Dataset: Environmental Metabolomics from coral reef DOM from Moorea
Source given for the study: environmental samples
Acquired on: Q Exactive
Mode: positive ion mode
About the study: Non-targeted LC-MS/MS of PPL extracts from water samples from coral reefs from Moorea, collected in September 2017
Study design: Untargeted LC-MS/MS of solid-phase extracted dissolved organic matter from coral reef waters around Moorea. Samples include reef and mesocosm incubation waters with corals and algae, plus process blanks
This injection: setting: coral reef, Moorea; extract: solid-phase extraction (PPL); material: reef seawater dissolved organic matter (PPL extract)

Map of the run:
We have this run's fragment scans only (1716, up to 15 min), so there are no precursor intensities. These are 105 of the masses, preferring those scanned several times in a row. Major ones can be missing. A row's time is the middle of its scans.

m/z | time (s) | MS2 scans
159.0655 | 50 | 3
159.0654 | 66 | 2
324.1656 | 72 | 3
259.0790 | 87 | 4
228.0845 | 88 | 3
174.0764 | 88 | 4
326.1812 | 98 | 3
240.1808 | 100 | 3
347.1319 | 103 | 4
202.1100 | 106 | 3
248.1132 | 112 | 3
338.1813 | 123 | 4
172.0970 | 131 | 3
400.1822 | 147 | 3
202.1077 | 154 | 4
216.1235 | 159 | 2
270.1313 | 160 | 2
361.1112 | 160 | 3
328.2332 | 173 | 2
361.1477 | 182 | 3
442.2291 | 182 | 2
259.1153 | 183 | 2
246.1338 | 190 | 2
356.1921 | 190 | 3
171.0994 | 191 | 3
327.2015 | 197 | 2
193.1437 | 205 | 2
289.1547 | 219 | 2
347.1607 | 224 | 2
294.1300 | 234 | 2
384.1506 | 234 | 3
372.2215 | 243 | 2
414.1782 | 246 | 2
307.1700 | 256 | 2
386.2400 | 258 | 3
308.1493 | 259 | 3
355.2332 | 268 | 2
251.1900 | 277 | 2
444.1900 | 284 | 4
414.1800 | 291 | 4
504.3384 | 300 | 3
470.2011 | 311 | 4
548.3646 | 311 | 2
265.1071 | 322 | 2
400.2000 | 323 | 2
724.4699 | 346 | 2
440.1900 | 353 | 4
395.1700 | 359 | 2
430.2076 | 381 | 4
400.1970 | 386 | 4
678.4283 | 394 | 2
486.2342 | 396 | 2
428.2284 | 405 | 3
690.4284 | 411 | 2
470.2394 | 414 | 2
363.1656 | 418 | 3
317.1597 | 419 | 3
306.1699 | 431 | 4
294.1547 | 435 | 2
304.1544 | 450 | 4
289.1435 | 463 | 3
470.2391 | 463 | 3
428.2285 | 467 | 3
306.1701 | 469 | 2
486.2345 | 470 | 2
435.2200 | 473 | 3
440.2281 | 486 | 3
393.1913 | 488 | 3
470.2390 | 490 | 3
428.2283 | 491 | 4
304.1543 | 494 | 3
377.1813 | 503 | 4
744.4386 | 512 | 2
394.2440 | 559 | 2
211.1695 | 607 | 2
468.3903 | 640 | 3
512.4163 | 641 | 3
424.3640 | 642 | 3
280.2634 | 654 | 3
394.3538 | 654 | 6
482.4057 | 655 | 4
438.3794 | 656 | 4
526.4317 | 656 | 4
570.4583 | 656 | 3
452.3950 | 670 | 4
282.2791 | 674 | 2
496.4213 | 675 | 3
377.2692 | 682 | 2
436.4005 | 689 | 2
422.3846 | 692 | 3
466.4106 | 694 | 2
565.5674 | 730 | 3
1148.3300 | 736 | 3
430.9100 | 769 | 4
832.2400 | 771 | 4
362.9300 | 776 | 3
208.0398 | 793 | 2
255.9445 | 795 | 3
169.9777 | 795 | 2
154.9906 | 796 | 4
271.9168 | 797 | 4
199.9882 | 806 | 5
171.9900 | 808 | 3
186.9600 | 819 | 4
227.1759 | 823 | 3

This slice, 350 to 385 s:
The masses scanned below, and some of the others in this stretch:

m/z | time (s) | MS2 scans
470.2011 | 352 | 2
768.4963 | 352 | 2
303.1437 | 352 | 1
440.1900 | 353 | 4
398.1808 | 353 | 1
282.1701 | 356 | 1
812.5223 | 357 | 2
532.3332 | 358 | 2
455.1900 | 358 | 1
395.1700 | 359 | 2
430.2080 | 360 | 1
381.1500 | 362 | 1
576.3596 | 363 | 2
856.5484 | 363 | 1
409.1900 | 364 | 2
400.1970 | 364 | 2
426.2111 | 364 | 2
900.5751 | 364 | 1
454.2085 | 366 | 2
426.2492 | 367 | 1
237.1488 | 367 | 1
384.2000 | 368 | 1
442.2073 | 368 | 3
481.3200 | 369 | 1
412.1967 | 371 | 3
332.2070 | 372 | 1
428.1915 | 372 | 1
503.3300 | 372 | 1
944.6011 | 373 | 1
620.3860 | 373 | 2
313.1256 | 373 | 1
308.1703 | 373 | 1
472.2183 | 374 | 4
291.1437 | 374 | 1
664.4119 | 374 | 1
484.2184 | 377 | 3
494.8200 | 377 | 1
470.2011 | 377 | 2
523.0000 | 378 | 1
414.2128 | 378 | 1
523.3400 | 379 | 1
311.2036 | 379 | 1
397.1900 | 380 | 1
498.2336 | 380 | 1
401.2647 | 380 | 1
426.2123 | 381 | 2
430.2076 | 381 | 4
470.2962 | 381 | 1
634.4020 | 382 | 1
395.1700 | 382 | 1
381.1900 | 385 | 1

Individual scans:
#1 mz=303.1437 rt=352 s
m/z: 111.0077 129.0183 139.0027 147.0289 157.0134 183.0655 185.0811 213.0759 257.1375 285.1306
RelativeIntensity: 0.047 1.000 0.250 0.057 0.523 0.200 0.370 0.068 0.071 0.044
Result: The ion is C14H23O7+. Class: Carboxylic acids and derivatives.
Assigned peaks:
- m/z 111.0077 C5H3O3+
- m/z 129.0183 C5H5O4+
- m/z 147.0289 C5H7O5+
- m/z 157.0134 C6H5O5+
- m/z 183.0655 C9H11O4+
- m/z 185.0811 C9H13O4+
- m/z 213.0759 C10H13O5+ loss of C4H10O2

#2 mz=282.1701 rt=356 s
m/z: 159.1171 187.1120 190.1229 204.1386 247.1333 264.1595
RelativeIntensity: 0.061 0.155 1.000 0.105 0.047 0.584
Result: Ion C15H24NO4+, likely [M+H]+ of C15H23NO4; structure open.
Assigned peaks:
- m/z 159.1171 C12H15+
- m/z 187.1120 C13H15O+
- m/z 190.1229 C12H16NO+ loss of C3H8O3
- m/z 204.1386 C13H18NO+ loss of C2H6O3
- m/z 247.1333 C15H19O3+ loss of H2O + NH3
- m/z 264.1595 C15H22NO3+ loss of H2O

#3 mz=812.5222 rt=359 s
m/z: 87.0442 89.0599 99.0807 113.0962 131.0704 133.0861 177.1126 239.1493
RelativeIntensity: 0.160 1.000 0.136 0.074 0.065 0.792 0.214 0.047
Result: Ion C36H78NO18+, likely [M+NH4]+ of C36H74O18; structure open. Class: Organooxygen compounds.
Assigned peaks:
- m/z 87.0442 C4H7O2+
- m/z 89.0599 C4H9O2+
- m/z 99.0807 C6H11O+
- m/z 113.0962 C7H13O+
- m/z 131.0704 C6H11O3+
- m/z 133.0861 C6H13O3+
- m/z 177.1126 C8H17O4+
- m/z 239.1493 C10H23O6+

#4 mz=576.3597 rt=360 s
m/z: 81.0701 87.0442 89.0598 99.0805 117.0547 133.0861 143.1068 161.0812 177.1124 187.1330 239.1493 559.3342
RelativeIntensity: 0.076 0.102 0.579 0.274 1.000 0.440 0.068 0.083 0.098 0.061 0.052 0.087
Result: Ion C25H54NO13+, likely [M+NH4]+ of C25H50O13; structure open.
Assigned peaks:
- m/z 81.0701 C6H9+
- m/z 87.0442 C4H7O2+
- m/z 89.0598 C4H9O2+
- m/z 99.0805 C6H11O+
- m/z 117.0547 C5H9O3+
- m/z 133.0861 C6H13O3+
- m/z 143.1068 C8H15O2+
- m/z 161.0812 C7H13O4+
- m/z 177.1124 C8H17O4+
- m/z 187.1330 C10H19O3+
- m/z 239.1493 C10H23O6+
- m/z 559.3342 C25H51O13+ loss of NH3

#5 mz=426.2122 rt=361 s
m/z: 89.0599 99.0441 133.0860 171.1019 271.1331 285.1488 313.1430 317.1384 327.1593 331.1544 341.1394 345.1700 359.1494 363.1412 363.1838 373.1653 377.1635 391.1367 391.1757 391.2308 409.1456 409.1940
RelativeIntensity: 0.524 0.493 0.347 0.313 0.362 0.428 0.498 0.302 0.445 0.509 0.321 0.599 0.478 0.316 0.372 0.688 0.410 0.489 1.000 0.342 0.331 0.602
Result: Ion C21H32NO8+, likely [M+NH4]+ of C21H28O8; structure open.
Assigned peaks:
- m/z 89.0599 C4H9O2+
- m/z 99.0441 C5H7O2+
- m/z 133.0860 C6H13O3+
- m/z 171.1019 C9H15O3+
- m/z 285.1488 C18H21O3+
- m/z 313.1430 C19H21O4+
- m/z 317.1384 C18H21O5+
- m/z 327.1593 C20H23O4+
- m/z 331.1544 C19H23O5+
- m/z 341.1394 C20H21O5+
- m/z 345.1700 C20H25O5+
- m/z 359.1494 C20H23O6+
- m/z 373.1653 C21H25O6+ loss of 2 H2O + NH3
- m/z 391.1757 C21H27O7+ loss of H2O + NH3

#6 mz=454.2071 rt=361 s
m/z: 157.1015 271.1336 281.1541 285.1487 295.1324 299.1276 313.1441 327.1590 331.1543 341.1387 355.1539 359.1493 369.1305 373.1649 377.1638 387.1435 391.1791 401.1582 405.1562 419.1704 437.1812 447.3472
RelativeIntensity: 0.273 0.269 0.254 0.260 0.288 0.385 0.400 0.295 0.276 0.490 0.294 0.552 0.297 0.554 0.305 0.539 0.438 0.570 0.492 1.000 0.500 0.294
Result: Ion C22H32NO9+, likely [M+NH4]+ of C22H28O9; structure open.
Assigned peaks:
- m/z 157.1015 C12H13+
- m/z 271.1336 C17H19O3+
- m/z 281.1541 C19H21O2+
- m/z 285.1487 C18H21O3+
- m/z 295.1324 C19H19O3+
- m/z 313.1441 C19H21O4+
- m/z 327.1590 C20H23O4+
- m/z 331.1543 C19H23O5+
- m/z 341.1387 C20H21O5+
- m/z 355.1539 C21H23O5+
- m/z 359.1493 C20H23O6+
- m/z 373.1649 C21H25O6+
- m/z 387.1435 C21H23O7+
- m/z 405.1562 C21H25O8+
- m/z 419.1704 C22H27O8+ loss of H2O + NH3
- m/z 437.1812 C22H29O9+ loss of NH3

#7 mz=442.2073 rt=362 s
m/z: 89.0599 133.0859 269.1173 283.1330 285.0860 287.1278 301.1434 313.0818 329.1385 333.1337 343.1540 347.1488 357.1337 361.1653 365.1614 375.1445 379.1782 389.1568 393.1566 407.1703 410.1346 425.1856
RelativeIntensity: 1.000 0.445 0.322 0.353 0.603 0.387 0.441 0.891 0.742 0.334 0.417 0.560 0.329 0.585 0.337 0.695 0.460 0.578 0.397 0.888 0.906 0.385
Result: Ion C21H32NO9+, likely [M+NH4]+ of C21H28O9; structure open.
Assigned peaks:
- m/z 89.0599 C4H9O2+
- m/z 133.0859 C6H13O3+
- m/z 283.1330 C18H19O3+
- m/z 301.1434 C18H21O4+
- m/z 329.1385 C19H21O5+
- m/z 333.1337 C18H21O6+
- m/z 343.1540 C20H23O5+
- m/z 347.1488 C19H23O6+
- m/z 357.1337 C20H21O6+
- m/z 361.1653 C20H25O6+
- m/z 375.1445 C20H23O7+
- m/z 407.1703 C21H27O8+ loss of H2O + NH3

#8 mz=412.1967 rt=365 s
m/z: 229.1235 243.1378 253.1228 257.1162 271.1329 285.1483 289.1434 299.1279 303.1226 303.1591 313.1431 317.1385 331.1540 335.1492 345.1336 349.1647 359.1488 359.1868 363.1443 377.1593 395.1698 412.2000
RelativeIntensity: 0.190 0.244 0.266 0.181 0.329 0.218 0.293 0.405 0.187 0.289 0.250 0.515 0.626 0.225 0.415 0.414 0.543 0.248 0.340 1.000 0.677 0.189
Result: Ion C20H30NO8+, likely [M+NH4]+ of C20H26O8; structure open.
Assigned peaks:
- m/z 229.1235 C15H17O2+
- m/z 243.1378 C16H19O2+
- m/z 253.1228 C17H17O2+
- m/z 271.1329 C17H19O3+
- m/z 285.1483 C18H21O3+
- m/z 289.1434 C17H21O4+
- m/z 299.1279 C18H19O4+
- m/z 303.1226 C17H19O5+
- m/z 303.1591 C18H23O4+
- m/z 313.1431 C19H21O4+
- m/z 317.1385 C18H21O5+
- m/z 331.1540 C19H23O5+
- m/z 335.1492 C18H23O6+ loss of C2H7NO2
- m/z 345.1336 C19H21O6+
- m/z 349.1647 C19H25O6+ loss of CH5NO2
- m/z 359.1488 C20H23O6+ loss of 2 H2O + NH3
- m/z 363.1443 C19H23O7+
- m/z 377.1593 C20H25O7+ loss of H2O + NH3
- m/z 395.1698 C20H27O8+ loss of NH3
- m/z 412.2000 precursor

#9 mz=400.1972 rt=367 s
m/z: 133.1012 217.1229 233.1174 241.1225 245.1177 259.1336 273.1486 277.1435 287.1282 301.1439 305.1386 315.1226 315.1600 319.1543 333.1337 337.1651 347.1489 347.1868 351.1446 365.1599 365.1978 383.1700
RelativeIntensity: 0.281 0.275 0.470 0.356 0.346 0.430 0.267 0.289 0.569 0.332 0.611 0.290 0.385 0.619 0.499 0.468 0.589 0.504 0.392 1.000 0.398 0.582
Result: Ion C19H30NO8+, likely [M+NH4]+ of C19H26O8; structure open.
Assigned peaks:
- m/z 133.1012 C10H13+
- m/z 217.1229 C14H17O2+
- m/z 233.1174 C14H17O3+
- m/z 241.1225 C16H17O2+
- m/z 259.1336 C16H19O3+
- m/z 273.1486 C17H21O3+
- m/z 277.1435 C16H21O4+
- m/z 287.1282 C17H19O4+
- m/z 301.1439 C18H21O4+
- m/z 305.1386 C17H21O5+
- m/z 315.1226 C18H19O5+
- m/z 319.1543 C18H23O5+
- m/z 333.1337 C18H21O6+
- m/z 337.1651 C18H25O6+ loss of CH5NO2
- m/z 347.1489 C19H23O6+ loss of 2 H2O + NH3
- m/z 351.1446 C18H23O7+
- m/z 365.1599 C19H25O7+ loss of H2O + NH3
- m/z 383.1700 C19H27O8+ loss of NH3

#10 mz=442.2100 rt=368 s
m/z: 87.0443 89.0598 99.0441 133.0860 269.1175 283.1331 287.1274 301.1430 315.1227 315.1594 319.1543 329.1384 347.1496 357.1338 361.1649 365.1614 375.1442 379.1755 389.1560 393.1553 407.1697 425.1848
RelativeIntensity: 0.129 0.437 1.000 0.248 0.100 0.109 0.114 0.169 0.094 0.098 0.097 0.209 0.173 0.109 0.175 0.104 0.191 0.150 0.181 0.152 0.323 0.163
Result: Ion C21H32NO9+, likely [M+NH4]+ of C21H28O9; structure open.
Assigned peaks:
- m/z 87.0443 C4H7O2+
- m/z 89.0598 C4H9O2+
- m/z 99.0441 C5H7O2+
- m/z 133.0860 C6H13O3+
- m/z 283.1331 C18H19O3+
- m/z 301.1430 C18H21O4+
- m/z 315.1227 C18H19O5+
- m/z 315.1594 C19H23O4+
- m/z 319.1543 C18H23O5+
- m/z 329.1384 C19H21O5+
- m/z 347.1496 C19H23O6+
- m/z 357.1338 C20H21O6+
- m/z 361.1649 C20H25O6+
- m/z 375.1442 C20H23O7+
- m/z 379.1755 C20H27O7+ loss of CH5NO2
- m/z 393.1553 C20H25O8+
- m/z 407.1697 C21H27O8+ loss of H2O + NH3

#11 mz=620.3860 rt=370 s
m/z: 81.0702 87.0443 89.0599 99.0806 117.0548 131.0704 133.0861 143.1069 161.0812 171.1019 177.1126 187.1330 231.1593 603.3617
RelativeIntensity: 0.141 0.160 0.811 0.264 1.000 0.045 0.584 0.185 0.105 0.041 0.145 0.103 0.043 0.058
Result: Ion C27H58NO14+, likely [M+NH4]+ of C27H54O14; structure open.
Assigned peaks:
- m/z 81.0702 C6H9+
- m/z 87.0443 C4H7O2+
- m/z 89.0599 C4H9O2+
- m/z 99.0806 C6H11O+
- m/z 117.0548 C5H9O3+
- m/z 131.0704 C6H11O3+
- m/z 133.0861 C6H13O3+
- m/z 143.1069 C8H15O2+
- m/z 161.0812 C7H13O4+
- m/z 171.1019 C9H15O3+
- m/z 177.1126 C8H17O4+
- m/z 187.1330 C10H19O3+
- m/z 231.1593 C12H23O4+

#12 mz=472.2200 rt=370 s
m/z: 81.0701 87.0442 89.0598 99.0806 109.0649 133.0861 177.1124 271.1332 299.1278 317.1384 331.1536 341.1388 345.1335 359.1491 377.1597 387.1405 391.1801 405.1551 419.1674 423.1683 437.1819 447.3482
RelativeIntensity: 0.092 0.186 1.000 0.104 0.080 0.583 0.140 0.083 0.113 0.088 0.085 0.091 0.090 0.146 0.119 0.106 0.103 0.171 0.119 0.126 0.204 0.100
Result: Ion C22H34NO10+, likely [M+NH4]+ of C22H30O10; structure open.
Assigned peaks:
- m/z 81.0701 C6H9+
- m/z 87.0442 C4H7O2+
- m/z 89.0598 C4H9O2+
- m/z 99.0806 C6H11O+
- m/z 109.0649 C7H9O+
- m/z 133.0861 C6H13O3+
- m/z 177.1124 C8H17O4+
- m/z 331.1536 C19H23O5+
- m/z 341.1388 C20H21O5+
- m/z 345.1335 C19H21O6+
- m/z 359.1491 C20H23O6+
- m/z 377.1597 C20H25O7+
- m/z 405.1551 C21H25O8+
- m/z 437.1819 C22H29O9+ loss of H2O + NH3

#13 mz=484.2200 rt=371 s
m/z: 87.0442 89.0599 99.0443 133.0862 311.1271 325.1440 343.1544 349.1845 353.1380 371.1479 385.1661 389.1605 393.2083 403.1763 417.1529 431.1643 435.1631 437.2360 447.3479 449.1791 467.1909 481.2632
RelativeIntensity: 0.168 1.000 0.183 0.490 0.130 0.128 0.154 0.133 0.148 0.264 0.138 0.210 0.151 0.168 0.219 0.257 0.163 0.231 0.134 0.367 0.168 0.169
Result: Ion C23H34NO10+, likely [M+NH4]+ of C23H30O10; structure open.
Assigned peaks:
- m/z 87.0442 C4H7O2+
- m/z 89.0599 C4H9O2+
- m/z 99.0443 C5H7O2+
- m/z 133.0862 C6H13O3+
- m/z 325.1440 C20H21O4+
- m/z 343.1544 C20H23O5+
- m/z 353.1380 C21H21O5+
- m/z 385.1661 C22H25O6+
- m/z 389.1605 C21H25O7+
- m/z 403.1763 C22H27O7+
- m/z 467.1909 C23H31O10+ loss of NH3

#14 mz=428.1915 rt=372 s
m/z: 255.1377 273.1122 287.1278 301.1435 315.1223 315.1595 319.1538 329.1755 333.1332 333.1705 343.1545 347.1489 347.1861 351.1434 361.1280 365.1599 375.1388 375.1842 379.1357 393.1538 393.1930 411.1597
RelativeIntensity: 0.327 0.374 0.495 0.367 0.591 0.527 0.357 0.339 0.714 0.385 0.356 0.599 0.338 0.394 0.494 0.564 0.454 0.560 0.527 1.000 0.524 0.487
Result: The ion is C20H30NO9+.
Assigned peaks:
- m/z 255.1377 C17H19O2+
- m/z 287.1278 C17H19O4+
- m/z 301.1435 C18H21O4+
- m/z 315.1223 C18H19O5+
- m/z 315.1595 C19H23O4+
- m/z 319.1538 C18H23O5+
- m/z 333.1332 C18H21O6+
- m/z 333.1705 C19H25O5+ loss of CH5NO4
- m/z 347.1489 C19H23O6+
- m/z 351.1434 C18H23O7+ loss of C2H7NO2
- m/z 361.1280 C19H21O7+
- m/z 365.1599 C19H25O7+ loss of CH5NO2
- m/z 393.1538 C20H25O8+ loss of H2O + NH3

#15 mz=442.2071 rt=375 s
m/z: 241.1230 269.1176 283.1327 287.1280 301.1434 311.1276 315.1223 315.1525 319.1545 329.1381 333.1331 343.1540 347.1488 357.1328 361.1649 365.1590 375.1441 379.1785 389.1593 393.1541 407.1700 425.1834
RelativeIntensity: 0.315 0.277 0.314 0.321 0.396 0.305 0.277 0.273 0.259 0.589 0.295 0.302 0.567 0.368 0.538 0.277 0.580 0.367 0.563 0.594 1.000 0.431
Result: The ion is C21H32NO9+.
Assigned peaks:
- m/z 241.1230 C16H17O2+
- m/z 283.1327 C18H19O3+
- m/z 301.1434 C18H21O4+
- m/z 311.1276 C19H19O4+
- m/z 315.1223 C18H19O5+
- m/z 319.1545 C18H23O5+
- m/z 329.1381 C19H21O5+
- m/z 333.1331 C18H21O6+
- m/z 343.1540 C20H23O5+
- m/z 347.1488 C19H23O6+
- m/z 357.1328 C20H21O6+
- m/z 361.1649 C20H25O6+
- m/z 365.1590 C19H25O7+ loss of C2H7NO2
- m/z 375.1441 C20H23O7+
- m/z 389.1593 C21H25O7+ loss of 2 H2O + NH3
- m/z 393.1541 C20H25O8+
- m/z 407.1700 C21H27O8+ loss of H2O + NH3

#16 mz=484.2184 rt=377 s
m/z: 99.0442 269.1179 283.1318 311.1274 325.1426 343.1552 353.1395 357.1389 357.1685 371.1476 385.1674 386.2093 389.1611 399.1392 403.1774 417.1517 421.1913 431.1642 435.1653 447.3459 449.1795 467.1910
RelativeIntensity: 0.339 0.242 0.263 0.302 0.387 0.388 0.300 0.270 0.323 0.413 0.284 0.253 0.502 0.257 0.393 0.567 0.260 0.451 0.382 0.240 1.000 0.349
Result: Ion C23H34NO10+, likely [M+NH4]+ of C23H30O10; structure open.
Assigned peaks:
- m/z 99.0442 C5H7O2+
- m/z 325.1426 C20H21O4+
- m/z 343.1552 C20H23O5+
- m/z 353.1395 C21H21O5+
- m/z 389.1611 C21H25O7+
- m/z 435.1653 C22H27O9+
- m/z 449.1795 C23H29O9+ loss of H2O + NH3
- m/z 467.1910 C23H31O10+ loss of NH3

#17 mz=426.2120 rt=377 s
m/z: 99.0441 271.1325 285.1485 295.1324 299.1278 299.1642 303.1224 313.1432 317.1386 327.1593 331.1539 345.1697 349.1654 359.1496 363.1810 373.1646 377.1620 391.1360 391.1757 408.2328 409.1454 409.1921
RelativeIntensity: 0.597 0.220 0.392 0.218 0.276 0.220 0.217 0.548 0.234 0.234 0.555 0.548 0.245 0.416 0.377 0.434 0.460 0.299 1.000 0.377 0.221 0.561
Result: Ion C21H32NO8+, likely [M+NH4]+ of C21H28O8; structure open.
Assigned peaks:
- m/z 99.0441 C5H7O2+
- m/z 285.1485 C18H21O3+
- m/z 295.1324 C19H19O3+
- m/z 299.1278 C18H19O4+
- m/z 299.1642 C19H23O3+
- m/z 313.1432 C19H21O4+
- m/z 317.1386 C18H21O5+
- m/z 327.1593 C20H23O4+
- m/z 331.1539 C19H23O5+
- m/z 345.1697 C20H25O5+
- m/z 349.1654 C19H25O6+ loss of C2H7NO2
- m/z 359.1496 C20H23O6+
- m/z 363.1810 C20H27O6+ loss of CH5NO2
- m/z 373.1646 C21H25O6+ loss of 2 H2O + NH3
- m/z 391.1757 C21H27O7+ loss of H2O + NH3

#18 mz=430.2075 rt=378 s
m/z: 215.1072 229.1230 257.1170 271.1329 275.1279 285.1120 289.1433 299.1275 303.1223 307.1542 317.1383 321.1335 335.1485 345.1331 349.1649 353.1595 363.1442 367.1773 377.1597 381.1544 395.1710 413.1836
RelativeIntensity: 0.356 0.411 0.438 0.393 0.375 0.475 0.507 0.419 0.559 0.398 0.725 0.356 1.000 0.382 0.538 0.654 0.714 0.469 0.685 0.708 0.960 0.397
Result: Ion C20H32NO9+, likely [M+NH4]+ of C20H28O9; structure open.
Assigned peaks:
- m/z 215.1072 C14H15O2+
- m/z 229.1230 C15H17O2+
- m/z 271.1329 C17H19O3+
- m/z 285.1120 C17H17O4+
- m/z 289.1433 C17H21O4+
- m/z 299.1275 C18H19O4+
- m/z 303.1223 C17H19O5+
- m/z 307.1542 C17H23O5+
- m/z 317.1383 C18H21O5+
- m/z 321.1335 C17H21O6+
- m/z 335.1485 C18H23O6+
- m/z 345.1331 C19H21O6+
- m/z 349.1649 C19H25O6+
- m/z 353.1595 C18H25O7+ loss of C2H7NO2
- m/z 363.1442 C19H23O7+
- m/z 377.1597 C20H25O7+ loss of 2 H2O + NH3
- m/z 381.1544 C19H25O8+
- m/z 395.1710 C20H27O8+ loss of H2O + NH3

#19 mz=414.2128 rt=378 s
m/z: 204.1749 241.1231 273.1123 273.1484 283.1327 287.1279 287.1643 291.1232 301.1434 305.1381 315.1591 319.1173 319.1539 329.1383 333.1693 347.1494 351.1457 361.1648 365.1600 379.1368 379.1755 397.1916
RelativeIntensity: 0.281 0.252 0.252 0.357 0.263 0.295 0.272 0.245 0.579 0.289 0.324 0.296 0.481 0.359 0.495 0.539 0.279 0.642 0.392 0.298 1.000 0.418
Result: The ion is C20H32NO8+.
Assigned peaks:
- m/z 204.1749 C14H22N+
- m/z 273.1484 C17H21O3+
- m/z 283.1327 C18H19O3+
- m/z 287.1279 C17H19O4+
- m/z 287.1643 C18H23O3+
- m/z 301.1434 C18H21O4+
- m/z 305.1381 C17H21O5+
- m/z 315.1591 C19H23O4+
- m/z 319.1173 C17H19O6+
- m/z 319.1539 C18H23O5+
- m/z 329.1383 C19H21O5+
- m/z 333.1693 C19H25O5+
- m/z 347.1494 C19H23O6+
- m/z 361.1648 C20H25O6+ loss of 2 H2O + NH3
- m/z 365.1600 C19H25O7+
- m/z 379.1755 C20H27O7+ loss of H2O + NH3

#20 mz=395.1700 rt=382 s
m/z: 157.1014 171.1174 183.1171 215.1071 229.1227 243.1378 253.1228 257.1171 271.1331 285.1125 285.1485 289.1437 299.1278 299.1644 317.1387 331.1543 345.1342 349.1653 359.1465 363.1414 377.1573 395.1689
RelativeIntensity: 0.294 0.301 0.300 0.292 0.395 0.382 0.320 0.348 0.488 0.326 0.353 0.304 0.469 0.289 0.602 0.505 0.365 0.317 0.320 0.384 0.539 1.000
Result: Comes out with scan 18, and together they fit one molecule, C20H28O9, as [M+NH4]+ there and [M+H-H2O]+ here. So this ion is probably C20H27O8+.
Assigned peaks:
- m/z 157.1014 C12H13+
- m/z 171.1174 C13H15+
- m/z 183.1171 C14H15+
- m/z 215.1071 C14H15O2+
- m/z 229.1227 C15H17O2+
- m/z 243.1378 C16H19O2+
- m/z 253.1228 C17H17O2+
- m/z 257.1171 C16H17O3+
- m/z 271.1331 C17H19O3+
- m/z 285.1125 C17H17O4+
- m/z 285.1485 C18H21O3+
- m/z 289.1437 C17H21O4+
- m/z 299.1278 C18H19O4+
- m/z 299.1644 C19H23O3+ loss of CH4O5
- m/z 317.1387 C18H21O5+ loss of C2H6O3
- m/z 331.1543 C19H23O5+ loss of CH2O2 + H2O
- m/z 345.1342 C19H21O6+
- m/z 349.1653 C19H25O6+ loss of CH2O2
- m/z 395.1689 precursor

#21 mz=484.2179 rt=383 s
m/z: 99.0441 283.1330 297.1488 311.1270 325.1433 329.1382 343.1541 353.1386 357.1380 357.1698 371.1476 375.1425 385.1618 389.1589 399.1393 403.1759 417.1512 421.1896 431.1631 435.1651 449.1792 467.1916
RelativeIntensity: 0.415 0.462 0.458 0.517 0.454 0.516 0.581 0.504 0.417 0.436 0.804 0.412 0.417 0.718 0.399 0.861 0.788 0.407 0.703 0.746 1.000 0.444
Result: Ion C23H34NO10+, likely [M+NH4]+ of C23H30O10; structure open.

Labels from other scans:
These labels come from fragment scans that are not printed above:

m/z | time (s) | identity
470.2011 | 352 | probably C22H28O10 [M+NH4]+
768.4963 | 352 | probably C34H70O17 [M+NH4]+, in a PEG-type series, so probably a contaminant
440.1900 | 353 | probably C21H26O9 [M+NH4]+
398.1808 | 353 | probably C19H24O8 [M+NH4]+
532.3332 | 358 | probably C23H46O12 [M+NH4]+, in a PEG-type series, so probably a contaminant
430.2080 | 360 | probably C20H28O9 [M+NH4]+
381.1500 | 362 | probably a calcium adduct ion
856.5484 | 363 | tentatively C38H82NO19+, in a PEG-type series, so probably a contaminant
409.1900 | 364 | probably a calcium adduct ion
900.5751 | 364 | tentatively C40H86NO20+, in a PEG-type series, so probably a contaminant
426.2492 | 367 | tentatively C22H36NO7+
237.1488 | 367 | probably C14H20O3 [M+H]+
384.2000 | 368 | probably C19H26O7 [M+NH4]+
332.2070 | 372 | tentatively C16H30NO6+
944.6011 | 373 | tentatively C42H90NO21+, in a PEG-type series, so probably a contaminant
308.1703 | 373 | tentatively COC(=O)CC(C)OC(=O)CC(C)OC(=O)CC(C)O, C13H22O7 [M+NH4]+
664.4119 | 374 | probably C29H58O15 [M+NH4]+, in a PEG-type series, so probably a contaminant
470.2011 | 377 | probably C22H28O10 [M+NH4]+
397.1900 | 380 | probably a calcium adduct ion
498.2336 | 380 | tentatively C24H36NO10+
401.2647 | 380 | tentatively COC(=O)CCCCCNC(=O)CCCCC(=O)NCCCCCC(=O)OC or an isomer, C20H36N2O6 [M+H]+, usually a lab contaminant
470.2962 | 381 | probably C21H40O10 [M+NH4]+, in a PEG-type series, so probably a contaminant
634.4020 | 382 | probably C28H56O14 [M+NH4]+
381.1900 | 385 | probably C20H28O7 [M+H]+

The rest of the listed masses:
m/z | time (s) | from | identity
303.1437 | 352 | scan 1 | C14H23O7+
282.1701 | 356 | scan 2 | probably C15H23NO4 [M+H]+
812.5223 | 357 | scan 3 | probably C36H74O18 [M+NH4]+, in a PEG-type series, so probably a contaminant
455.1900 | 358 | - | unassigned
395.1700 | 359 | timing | probably [M+H-H2O]+ of the molecule that gives 430.2080 (C20H28O9)
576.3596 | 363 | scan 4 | probably C25H50O13 [M+NH4]+, in a PEG-type series, so probably a contaminant
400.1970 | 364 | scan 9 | probably C19H26O8 [M+NH4]+
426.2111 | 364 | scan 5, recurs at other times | probably C21H28O8 [M+NH4]+ (perhaps background, or a peak's tail)
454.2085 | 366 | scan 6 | probably C22H28O9 [M+NH4]+
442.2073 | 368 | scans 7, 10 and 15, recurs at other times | probably C21H28O9 [M+NH4]+ (perhaps background, or a peak's tail)
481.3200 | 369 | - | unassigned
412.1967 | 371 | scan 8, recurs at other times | probably C20H26O8 [M+NH4]+ (perhaps background, or a peak's tail)
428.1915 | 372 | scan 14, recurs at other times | C20H30NO9+ (perhaps background, or a peak's tail)
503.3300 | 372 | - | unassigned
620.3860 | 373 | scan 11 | probably C27H54O14 [M+NH4]+, in a PEG-type series, so probably a contaminant
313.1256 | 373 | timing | probably [M+Na]+ of the molecule that gives 308.1703 (tentatively COC(=O)CC(C)OC(=O)CC(C)OC(=O)CC(C)O)
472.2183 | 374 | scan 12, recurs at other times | probably C22H30O10 [M+NH4]+ (perhaps background, or a peak's tail)
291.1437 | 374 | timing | probably [M+H]+ of the molecule that gives 308.1703 (tentatively COC(=O)CC(C)OC(=O)CC(C)OC(=O)CC(C)O)
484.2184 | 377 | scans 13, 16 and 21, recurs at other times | probably C23H30O10 [M+NH4]+ (perhaps background, or a peak's tail)
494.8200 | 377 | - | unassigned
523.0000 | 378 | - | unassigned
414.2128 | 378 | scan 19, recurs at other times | C20H32NO8+ (perhaps background, or a peak's tail)
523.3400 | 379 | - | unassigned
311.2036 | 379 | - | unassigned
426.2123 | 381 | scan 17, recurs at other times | probably C21H28O8 [M+NH4]+ (perhaps background, or a peak's tail)
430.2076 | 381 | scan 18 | probably C20H28O9 [M+NH4]+
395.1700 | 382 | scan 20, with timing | probably [M+H-H2O]+ of the molecule that gives 430.2076 (C20H28O9)

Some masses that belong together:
- At 360 s, 2 masses probably come from one molecule, C20H28O9: 430.2080 [M+NH4]+ and 395.1700 [M+H-H2O]+.
- At 373 s, 3 masses probably come from one molecule, tentatively COC(=O)CC(C)OC(=O)CC(C)OC(=O)CC(C)O (C13H22O7): 308.1703 [M+NH4]+, 291.1437 [M+H]+ and 313.1256 [M+Na]+.
- At 381 s, 2 masses probably come from one molecule, C20H28O9: 430.2076 [M+NH4]+ and 395.1700 [M+H-H2O]+.